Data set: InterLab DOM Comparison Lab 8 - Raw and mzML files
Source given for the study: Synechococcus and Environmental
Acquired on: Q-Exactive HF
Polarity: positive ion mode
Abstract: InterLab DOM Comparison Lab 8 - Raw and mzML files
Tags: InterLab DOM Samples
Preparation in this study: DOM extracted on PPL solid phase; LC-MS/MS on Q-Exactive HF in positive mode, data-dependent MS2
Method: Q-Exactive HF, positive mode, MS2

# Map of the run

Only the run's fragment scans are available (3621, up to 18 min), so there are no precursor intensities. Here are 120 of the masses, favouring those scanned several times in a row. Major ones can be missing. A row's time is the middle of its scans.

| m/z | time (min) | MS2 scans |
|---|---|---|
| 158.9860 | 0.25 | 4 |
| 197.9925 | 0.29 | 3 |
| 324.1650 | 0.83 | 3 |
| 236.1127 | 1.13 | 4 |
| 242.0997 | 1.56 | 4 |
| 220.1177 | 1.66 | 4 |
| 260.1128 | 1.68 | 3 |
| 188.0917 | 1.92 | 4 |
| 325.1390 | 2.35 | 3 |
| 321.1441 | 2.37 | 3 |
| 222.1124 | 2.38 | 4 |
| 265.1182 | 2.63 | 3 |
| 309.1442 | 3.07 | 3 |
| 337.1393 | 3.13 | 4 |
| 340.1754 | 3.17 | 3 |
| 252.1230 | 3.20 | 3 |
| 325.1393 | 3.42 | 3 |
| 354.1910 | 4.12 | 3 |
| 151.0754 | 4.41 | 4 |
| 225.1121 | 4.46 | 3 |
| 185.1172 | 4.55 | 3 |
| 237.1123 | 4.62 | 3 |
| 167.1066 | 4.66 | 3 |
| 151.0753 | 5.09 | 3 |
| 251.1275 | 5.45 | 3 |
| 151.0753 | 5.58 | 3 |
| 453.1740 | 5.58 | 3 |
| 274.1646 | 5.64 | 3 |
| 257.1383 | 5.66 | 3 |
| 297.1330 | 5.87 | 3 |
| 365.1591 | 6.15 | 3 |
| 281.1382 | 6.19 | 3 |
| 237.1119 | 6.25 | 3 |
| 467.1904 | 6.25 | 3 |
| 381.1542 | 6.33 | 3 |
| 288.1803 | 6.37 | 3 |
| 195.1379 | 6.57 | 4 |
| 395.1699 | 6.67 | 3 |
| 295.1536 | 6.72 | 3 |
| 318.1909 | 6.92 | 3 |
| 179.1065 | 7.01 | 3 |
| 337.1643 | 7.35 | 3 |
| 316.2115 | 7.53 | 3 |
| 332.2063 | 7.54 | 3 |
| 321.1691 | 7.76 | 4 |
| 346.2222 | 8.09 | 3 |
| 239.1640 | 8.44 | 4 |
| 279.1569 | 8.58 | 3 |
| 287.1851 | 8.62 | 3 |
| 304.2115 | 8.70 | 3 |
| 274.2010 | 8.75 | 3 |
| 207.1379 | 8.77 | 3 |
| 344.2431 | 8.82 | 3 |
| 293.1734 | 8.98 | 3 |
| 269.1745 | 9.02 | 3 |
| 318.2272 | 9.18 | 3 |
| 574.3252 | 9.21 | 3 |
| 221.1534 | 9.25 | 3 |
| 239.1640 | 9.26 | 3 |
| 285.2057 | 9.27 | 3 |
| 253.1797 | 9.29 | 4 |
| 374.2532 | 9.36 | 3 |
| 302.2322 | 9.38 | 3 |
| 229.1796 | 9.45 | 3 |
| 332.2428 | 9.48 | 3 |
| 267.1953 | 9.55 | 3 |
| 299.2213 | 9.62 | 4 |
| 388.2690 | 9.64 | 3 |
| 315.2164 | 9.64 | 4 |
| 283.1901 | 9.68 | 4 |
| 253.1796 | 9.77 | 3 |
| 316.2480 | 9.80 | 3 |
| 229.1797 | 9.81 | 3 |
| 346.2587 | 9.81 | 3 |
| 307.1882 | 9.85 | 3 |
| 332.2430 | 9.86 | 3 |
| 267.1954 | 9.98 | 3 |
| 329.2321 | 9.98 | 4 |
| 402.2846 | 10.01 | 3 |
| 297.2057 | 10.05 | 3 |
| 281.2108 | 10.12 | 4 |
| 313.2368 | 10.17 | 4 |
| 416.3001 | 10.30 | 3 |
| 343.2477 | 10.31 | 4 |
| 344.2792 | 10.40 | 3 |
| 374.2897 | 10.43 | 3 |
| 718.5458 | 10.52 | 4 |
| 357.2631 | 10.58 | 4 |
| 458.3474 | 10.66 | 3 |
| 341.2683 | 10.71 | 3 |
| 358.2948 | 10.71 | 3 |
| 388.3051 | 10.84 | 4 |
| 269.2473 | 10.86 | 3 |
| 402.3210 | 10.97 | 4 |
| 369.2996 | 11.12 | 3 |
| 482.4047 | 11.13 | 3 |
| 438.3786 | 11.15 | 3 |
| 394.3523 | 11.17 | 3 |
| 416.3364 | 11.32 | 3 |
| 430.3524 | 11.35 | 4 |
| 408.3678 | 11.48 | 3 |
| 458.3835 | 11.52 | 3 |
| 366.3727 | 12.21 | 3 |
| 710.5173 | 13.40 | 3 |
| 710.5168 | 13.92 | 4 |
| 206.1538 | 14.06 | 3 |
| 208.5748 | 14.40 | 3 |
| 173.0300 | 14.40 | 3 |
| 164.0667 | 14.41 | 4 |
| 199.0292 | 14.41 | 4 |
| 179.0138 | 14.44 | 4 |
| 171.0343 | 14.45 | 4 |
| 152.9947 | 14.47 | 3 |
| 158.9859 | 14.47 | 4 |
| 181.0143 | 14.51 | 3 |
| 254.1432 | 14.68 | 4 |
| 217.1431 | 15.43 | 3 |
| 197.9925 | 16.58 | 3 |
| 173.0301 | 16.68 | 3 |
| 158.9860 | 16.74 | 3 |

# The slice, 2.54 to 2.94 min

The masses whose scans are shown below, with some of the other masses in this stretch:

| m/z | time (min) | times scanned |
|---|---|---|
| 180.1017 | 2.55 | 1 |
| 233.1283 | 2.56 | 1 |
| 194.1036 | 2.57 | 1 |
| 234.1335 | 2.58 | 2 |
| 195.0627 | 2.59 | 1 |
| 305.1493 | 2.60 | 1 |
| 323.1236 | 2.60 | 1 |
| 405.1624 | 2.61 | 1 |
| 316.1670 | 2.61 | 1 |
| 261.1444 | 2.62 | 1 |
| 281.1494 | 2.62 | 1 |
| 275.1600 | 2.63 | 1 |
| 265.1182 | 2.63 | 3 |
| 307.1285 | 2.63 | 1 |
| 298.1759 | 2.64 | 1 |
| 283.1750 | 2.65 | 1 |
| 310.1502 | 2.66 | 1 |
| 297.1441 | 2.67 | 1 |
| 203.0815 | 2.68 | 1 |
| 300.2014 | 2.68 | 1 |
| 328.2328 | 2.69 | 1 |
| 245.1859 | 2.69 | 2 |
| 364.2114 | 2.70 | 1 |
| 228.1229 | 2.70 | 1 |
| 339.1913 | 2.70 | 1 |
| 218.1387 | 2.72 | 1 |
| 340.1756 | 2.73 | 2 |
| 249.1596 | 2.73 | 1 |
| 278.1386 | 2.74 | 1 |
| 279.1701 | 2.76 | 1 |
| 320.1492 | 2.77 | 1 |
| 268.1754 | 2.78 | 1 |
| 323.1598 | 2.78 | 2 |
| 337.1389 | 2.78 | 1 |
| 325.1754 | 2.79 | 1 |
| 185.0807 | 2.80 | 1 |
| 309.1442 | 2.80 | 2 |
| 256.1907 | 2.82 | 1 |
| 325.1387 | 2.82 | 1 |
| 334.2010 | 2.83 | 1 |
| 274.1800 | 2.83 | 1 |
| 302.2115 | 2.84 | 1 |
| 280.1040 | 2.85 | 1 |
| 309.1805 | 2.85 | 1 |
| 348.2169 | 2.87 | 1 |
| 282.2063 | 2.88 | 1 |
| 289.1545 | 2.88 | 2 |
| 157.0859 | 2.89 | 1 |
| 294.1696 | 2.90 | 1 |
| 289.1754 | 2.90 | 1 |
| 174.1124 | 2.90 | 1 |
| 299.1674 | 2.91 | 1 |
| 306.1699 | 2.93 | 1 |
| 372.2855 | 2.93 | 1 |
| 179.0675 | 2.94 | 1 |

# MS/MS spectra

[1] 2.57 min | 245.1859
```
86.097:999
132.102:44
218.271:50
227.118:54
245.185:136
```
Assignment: Peaks explained: 132.102 C6H14NO2+, 86.097 C5H12N+. Likely formula C12H24N2O3 ([M+H]+, ion C12H25N2O3+). Likely class: Carboxylic acids and derivatives.
Structure candidates for C12H24N2O3 [M+H]+, most likely first:
  Isoleucylisoleucine, CCC(C)C(N)C(=O)NC(C(=O)O)C(C)CC 6%
  Leucylleucine, CC(C)CC(N)C(=O)NC(CC(C)C)C(=O)O 5%
  H-Leu-Ile-OH, CCC(C)C(NC(=O)C(N)CC(C)C)C(=O)O 5%
  H-Ile-Leu-OH, CCC(C)C(N)C(=O)NC(CC(C)C)C(=O)O 4%
  other 80%

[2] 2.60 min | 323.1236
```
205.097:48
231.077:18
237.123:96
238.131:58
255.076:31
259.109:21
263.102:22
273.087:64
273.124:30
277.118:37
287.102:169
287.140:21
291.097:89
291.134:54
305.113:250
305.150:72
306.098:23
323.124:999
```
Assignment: The ion is C15H19N2O6+.

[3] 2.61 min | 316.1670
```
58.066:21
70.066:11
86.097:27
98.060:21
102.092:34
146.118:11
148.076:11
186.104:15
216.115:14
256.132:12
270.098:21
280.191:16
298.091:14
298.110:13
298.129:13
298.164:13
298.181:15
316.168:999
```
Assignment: Neutral losses: HCl to 280.191. Small ions: 146.118 C7H16NO2+, 102.092 C5H12NO+, 98.060 C5H8NO+, 86.097 C5H12N+.

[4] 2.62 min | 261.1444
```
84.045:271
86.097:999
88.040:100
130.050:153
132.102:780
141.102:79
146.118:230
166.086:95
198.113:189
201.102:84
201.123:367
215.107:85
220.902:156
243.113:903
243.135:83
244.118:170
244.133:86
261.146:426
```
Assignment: Likely formula C11H20N2O5 ([M+H]+, ion C11H21N2O5+). Likely class: Carboxylic acids and derivatives.

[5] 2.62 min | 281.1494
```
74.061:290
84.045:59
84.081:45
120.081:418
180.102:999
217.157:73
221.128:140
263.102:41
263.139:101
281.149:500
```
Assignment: Level 3: related to the [M+H]+ ion of H-Thr-Phe-OH, CC(O)C(N)C(=O)NC(Cc1ccccc1)C(=O)O, with +CH2 (+14.0157 Da). Likely C14H20N2O4, observed as [M+H]+. The formula is firmer than the structure.

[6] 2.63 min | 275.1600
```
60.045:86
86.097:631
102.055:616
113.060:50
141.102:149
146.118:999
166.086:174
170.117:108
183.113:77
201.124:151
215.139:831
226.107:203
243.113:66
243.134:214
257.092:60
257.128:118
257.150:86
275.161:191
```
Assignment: Likely formula C12H22N2O5 ([M+H]+, ion C12H23N2O5+). Likely class: Carboxylic acids and derivatives.

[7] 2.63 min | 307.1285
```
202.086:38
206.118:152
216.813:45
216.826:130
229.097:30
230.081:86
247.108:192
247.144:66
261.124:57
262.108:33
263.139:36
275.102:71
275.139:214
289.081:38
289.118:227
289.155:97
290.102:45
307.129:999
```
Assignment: The ion is C15H19N2O5+.

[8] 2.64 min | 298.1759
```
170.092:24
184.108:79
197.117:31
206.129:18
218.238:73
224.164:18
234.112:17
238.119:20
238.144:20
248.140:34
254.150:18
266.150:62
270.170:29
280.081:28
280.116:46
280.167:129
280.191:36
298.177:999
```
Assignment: Peaks explained: 280.167 C14H22N3O3+, 184.108 C8H14N3O2+. Tentative composition C14H24N3O4+.

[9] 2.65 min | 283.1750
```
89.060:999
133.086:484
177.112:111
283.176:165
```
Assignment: Putatively Hexaethylene glycol (C12H26O7, [M+H]+): O(CCOCCOCCO)CCOCCOCCO. (Organic oxygen compounds / Organooxygen compounds)

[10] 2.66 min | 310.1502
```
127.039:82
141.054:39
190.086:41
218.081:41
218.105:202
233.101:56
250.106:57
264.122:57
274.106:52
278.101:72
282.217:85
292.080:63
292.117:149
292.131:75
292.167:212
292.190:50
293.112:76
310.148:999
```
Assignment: No annotation.

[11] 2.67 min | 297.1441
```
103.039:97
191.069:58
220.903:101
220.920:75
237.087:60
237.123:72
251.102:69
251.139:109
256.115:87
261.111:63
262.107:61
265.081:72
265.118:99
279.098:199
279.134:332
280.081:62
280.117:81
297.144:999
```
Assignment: Likely formula C14H20N2O5 ([M+H]+, ion C14H21N2O5+).

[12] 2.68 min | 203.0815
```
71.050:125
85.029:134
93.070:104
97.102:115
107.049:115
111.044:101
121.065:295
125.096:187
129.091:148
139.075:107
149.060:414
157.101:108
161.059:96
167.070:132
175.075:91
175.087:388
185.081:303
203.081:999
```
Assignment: Neutral losses: CO to 175.087. Small ions: 125.096 C8H13O+, 121.065 C8H9O+, 107.049 C7H7O+, 93.070 C7H9+, 85.029 C4H5O2+.

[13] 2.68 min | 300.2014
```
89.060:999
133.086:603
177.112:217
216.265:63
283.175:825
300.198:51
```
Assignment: Elutes with scan 9, and the two masses fit one molecule, C12H26O7, as [M+H]+ there and [M+NH4]+ here. C12H26O7, seen as [M+NH4]+; assigned to Hexaethylene glycol, OCCOCCOCCOCCOCCOCCO. Likely class: Organooxygen compounds.
Structure candidates for C12H26O7 [M+NH4]+, most likely first:
  Hexaethylene glycol, OCCOCCOCCOCCOCCOCCO 94%
  other 6%

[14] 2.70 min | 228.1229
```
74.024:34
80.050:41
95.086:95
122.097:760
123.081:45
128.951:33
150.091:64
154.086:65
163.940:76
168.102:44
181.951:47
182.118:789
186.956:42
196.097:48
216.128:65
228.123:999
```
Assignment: Likely formula C11H17NO4 ([M+H]+, ion C11H18NO4+). Likely class: Carboxylic acids and derivatives.
Structure candidates for C11H17NO4 [M+H]+, most likely first:
  C=C(C)C1CNC(C(=O)O)C1CC(=O)OC (in silico) 15%
  other 85%

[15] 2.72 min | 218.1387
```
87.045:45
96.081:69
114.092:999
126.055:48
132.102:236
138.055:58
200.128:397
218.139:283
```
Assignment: The ion is C10H20NO4+.

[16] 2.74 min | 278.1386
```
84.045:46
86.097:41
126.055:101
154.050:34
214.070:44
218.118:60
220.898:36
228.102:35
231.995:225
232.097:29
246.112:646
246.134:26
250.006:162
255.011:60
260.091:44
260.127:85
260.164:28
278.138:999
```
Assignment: Assigned ions: 246.112 C14H16NO3+, 228.102 C14H14NO2+, 218.118 C13H16NO2+, 126.055 C6H8NO2+, 86.097 C5H12N+, 84.045 C4H6NO+. The ion is C15H20NO4+.

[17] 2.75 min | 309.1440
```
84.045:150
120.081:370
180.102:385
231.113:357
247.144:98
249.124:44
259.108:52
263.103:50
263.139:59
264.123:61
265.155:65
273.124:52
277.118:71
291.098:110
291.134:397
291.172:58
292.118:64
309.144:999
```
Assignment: The ion is C15H21N2O5+. Likely class: Carboxylic acids and derivatives.

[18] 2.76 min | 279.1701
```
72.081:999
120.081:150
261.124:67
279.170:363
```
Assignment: Likely formula C15H22N2O3 ([M+H]+, ion C15H23N2O3+). Likely class: Carboxylic acids and derivatives.

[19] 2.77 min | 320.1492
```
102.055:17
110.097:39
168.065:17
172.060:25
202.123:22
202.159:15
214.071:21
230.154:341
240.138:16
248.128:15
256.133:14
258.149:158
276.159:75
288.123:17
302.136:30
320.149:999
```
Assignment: The ion is C17H22NO5+.

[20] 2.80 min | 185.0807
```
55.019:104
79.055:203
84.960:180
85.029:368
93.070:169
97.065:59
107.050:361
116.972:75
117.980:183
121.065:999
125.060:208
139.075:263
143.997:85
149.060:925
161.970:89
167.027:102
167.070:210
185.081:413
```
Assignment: The ion is C9H13O4+.

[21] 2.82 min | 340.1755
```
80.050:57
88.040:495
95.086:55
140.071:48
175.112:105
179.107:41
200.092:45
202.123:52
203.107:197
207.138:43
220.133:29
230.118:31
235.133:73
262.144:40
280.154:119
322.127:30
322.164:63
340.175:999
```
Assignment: Likely formula C17H25NO6 ([M+H]+, ion C17H26NO6+).

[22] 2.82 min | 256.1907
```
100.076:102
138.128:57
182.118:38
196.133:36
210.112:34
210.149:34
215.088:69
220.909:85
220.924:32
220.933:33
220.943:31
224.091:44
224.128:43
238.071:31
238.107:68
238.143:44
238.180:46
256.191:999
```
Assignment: Likely formula C14H25NO3 ([M+H]+, ion C14H26NO3+).

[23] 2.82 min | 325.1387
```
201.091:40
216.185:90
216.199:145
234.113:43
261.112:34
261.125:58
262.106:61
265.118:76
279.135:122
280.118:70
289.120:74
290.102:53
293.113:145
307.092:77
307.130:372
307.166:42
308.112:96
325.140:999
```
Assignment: Tentative composition C15H21N2O6+.

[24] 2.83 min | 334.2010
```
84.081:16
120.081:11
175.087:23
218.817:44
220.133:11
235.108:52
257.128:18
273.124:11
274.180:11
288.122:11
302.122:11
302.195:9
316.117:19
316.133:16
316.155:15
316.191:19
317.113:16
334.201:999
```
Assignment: Tentative composition C19H28NO4+.

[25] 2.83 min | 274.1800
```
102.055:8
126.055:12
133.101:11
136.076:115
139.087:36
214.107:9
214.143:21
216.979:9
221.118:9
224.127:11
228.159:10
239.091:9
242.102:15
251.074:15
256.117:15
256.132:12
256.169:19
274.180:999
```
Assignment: Likely formula C17H23NO2 ([M+H]+, ion C17H24NO2+).

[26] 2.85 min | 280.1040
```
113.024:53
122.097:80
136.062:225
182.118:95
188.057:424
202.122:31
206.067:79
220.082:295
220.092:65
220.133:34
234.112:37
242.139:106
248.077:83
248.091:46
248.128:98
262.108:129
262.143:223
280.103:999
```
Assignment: Small ions: 136.062 C5H6N5+, 122.097 C8H12N+, 113.024 C5H5O3+.

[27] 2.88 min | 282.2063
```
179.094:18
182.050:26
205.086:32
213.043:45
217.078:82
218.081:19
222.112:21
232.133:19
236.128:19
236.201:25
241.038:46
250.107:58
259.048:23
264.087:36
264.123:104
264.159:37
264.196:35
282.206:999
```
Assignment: Tentative composition C16H28NO3+. Another ion of the same compound would help confirm this.

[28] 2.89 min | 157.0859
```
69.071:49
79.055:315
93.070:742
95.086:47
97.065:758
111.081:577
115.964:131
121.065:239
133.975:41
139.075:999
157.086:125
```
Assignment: The ion is C8H13O3+.

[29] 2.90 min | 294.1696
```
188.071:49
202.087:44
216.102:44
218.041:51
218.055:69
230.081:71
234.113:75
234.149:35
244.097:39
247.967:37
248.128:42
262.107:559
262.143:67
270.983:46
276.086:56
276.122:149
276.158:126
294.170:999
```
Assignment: Fragments: 248.128 C14H18NO3+, 234.149 C14H20NO2+, 234.113 C13H16NO3+, 216.102 C13H14NO2+. Tentative composition C16H24NO4+.

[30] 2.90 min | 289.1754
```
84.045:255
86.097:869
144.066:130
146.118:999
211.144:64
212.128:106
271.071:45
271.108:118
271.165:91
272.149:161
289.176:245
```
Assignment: Fragments: 146.118 C7H16NO2+, 86.097 C5H12N+. Likely formula C13H24N2O5 ([M+H]+, ion C13H25N2O5+). Likely class: Carboxylic acids and derivatives.
Structure candidates for C13H24N2O5 [M+H]+, most likely first:
  COC(=O)C(N)CCC(=O)NC(CC(C)C)C(=O)OC (in silico) 13%
  other 87%

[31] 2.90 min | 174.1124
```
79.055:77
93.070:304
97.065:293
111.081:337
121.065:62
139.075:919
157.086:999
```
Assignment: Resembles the [M+NH4]+ spectrum of gamma-Octanolactone (CCCCC1CCC(=O)O1, m/z 160.1332); the precursor differs by +O -H2. That gives C8H12O3 ([M+NH4]+). Suggests CH2 oxidized to a carbonyl. The scaffold is a hypothesis.

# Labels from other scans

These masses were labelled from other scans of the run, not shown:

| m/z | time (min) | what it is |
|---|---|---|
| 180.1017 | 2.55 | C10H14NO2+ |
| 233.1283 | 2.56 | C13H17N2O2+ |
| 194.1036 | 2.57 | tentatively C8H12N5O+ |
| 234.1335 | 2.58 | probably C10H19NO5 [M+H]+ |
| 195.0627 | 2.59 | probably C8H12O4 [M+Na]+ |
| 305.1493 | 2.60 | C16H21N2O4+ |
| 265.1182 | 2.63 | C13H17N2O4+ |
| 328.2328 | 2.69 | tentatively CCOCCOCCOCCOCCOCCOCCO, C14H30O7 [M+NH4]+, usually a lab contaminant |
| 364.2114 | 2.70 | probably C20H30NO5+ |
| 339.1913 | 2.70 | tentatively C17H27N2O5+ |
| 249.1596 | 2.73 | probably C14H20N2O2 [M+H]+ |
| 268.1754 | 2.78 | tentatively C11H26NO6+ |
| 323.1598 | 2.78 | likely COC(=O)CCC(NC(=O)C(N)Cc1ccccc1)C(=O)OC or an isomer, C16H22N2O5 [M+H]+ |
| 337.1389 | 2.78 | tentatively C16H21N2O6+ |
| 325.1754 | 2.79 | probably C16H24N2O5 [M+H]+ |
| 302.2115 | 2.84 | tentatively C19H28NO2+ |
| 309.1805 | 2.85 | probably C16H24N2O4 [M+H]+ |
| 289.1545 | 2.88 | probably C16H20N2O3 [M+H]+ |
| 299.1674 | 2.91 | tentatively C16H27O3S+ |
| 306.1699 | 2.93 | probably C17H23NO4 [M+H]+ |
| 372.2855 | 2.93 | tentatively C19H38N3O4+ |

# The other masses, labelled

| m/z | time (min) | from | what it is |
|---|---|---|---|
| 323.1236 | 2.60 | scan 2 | C15H19N2O6+ |
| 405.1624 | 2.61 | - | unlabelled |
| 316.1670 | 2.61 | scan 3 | unlabelled |
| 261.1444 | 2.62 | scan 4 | probably C11H20N2O5 [M+H]+ |
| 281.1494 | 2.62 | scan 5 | probably C14H20N2O4 [M+H]+ |
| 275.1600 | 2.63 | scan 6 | probably C12H22N2O5 [M+H]+ |
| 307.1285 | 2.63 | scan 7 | C15H19N2O5+ |
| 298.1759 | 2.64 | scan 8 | tentatively C14H24N3O4+ |
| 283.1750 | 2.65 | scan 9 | putatively Hexaethylene glycol, C12H26O7 [M+H]+, usually a lab contaminant |
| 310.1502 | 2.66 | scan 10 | unlabelled |
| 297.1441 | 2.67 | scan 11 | probably C14H20N2O5 [M+H]+ |
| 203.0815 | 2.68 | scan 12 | unlabelled |
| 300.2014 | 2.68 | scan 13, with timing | probably [M+NH4]+ of the molecule that gives 283.1750 (putatively Hexaethylene glycol), usually a lab contaminant |
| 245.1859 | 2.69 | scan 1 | probably C12H24N2O3 [M+H]+ |
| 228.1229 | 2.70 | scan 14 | probably C11H17NO4 [M+H]+ |
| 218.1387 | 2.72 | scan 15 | C10H20NO4+ |
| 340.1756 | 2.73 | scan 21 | probably C17H25NO6 [M+H]+ |
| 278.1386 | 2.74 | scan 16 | C15H20NO4+ |
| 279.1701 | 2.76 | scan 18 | probably C15H22N2O3 [M+H]+ |
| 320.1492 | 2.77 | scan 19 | C17H22NO5+ |
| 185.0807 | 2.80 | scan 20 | C9H13O4+ |
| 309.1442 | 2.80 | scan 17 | C15H21N2O5+ |
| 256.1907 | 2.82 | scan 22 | probably C14H25NO3 [M+H]+ |
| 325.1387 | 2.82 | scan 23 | tentatively C15H21N2O6+ |
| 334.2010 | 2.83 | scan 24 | tentatively C19H28NO4+ |
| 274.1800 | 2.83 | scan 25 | probably C17H23NO2 [M+H]+ |
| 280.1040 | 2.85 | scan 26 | unlabelled |
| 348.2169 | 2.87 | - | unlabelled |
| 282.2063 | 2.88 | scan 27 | tentatively C16H28NO3+ |
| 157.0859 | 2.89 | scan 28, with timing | probably [M+H]+ of the molecule that gives 174.1124 (C8H12O3) |
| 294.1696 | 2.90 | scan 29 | tentatively C16H24NO4+ |
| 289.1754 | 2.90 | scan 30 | probably C13H24N2O5 [M+H]+ |
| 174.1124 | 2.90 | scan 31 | probably C8H12O3 [M+NH4]+ |
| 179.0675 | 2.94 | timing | probably [M+Na]+ of the molecule that gives 174.1124 (C8H12O3) |

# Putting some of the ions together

- At 2.65 min, 2 masses probably come from one molecule, putatively Hexaethylene glycol (C12H26O7), usually a lab contaminant: 283.1750 [M+H]+ and 300.2014 [M+NH4]+.
- At 2.90 min, 3 masses probably come from one molecule, C8H12O3: 174.1124 [M+NH4]+, 157.0859 [M+H]+ and 179.0675 [M+Na]+.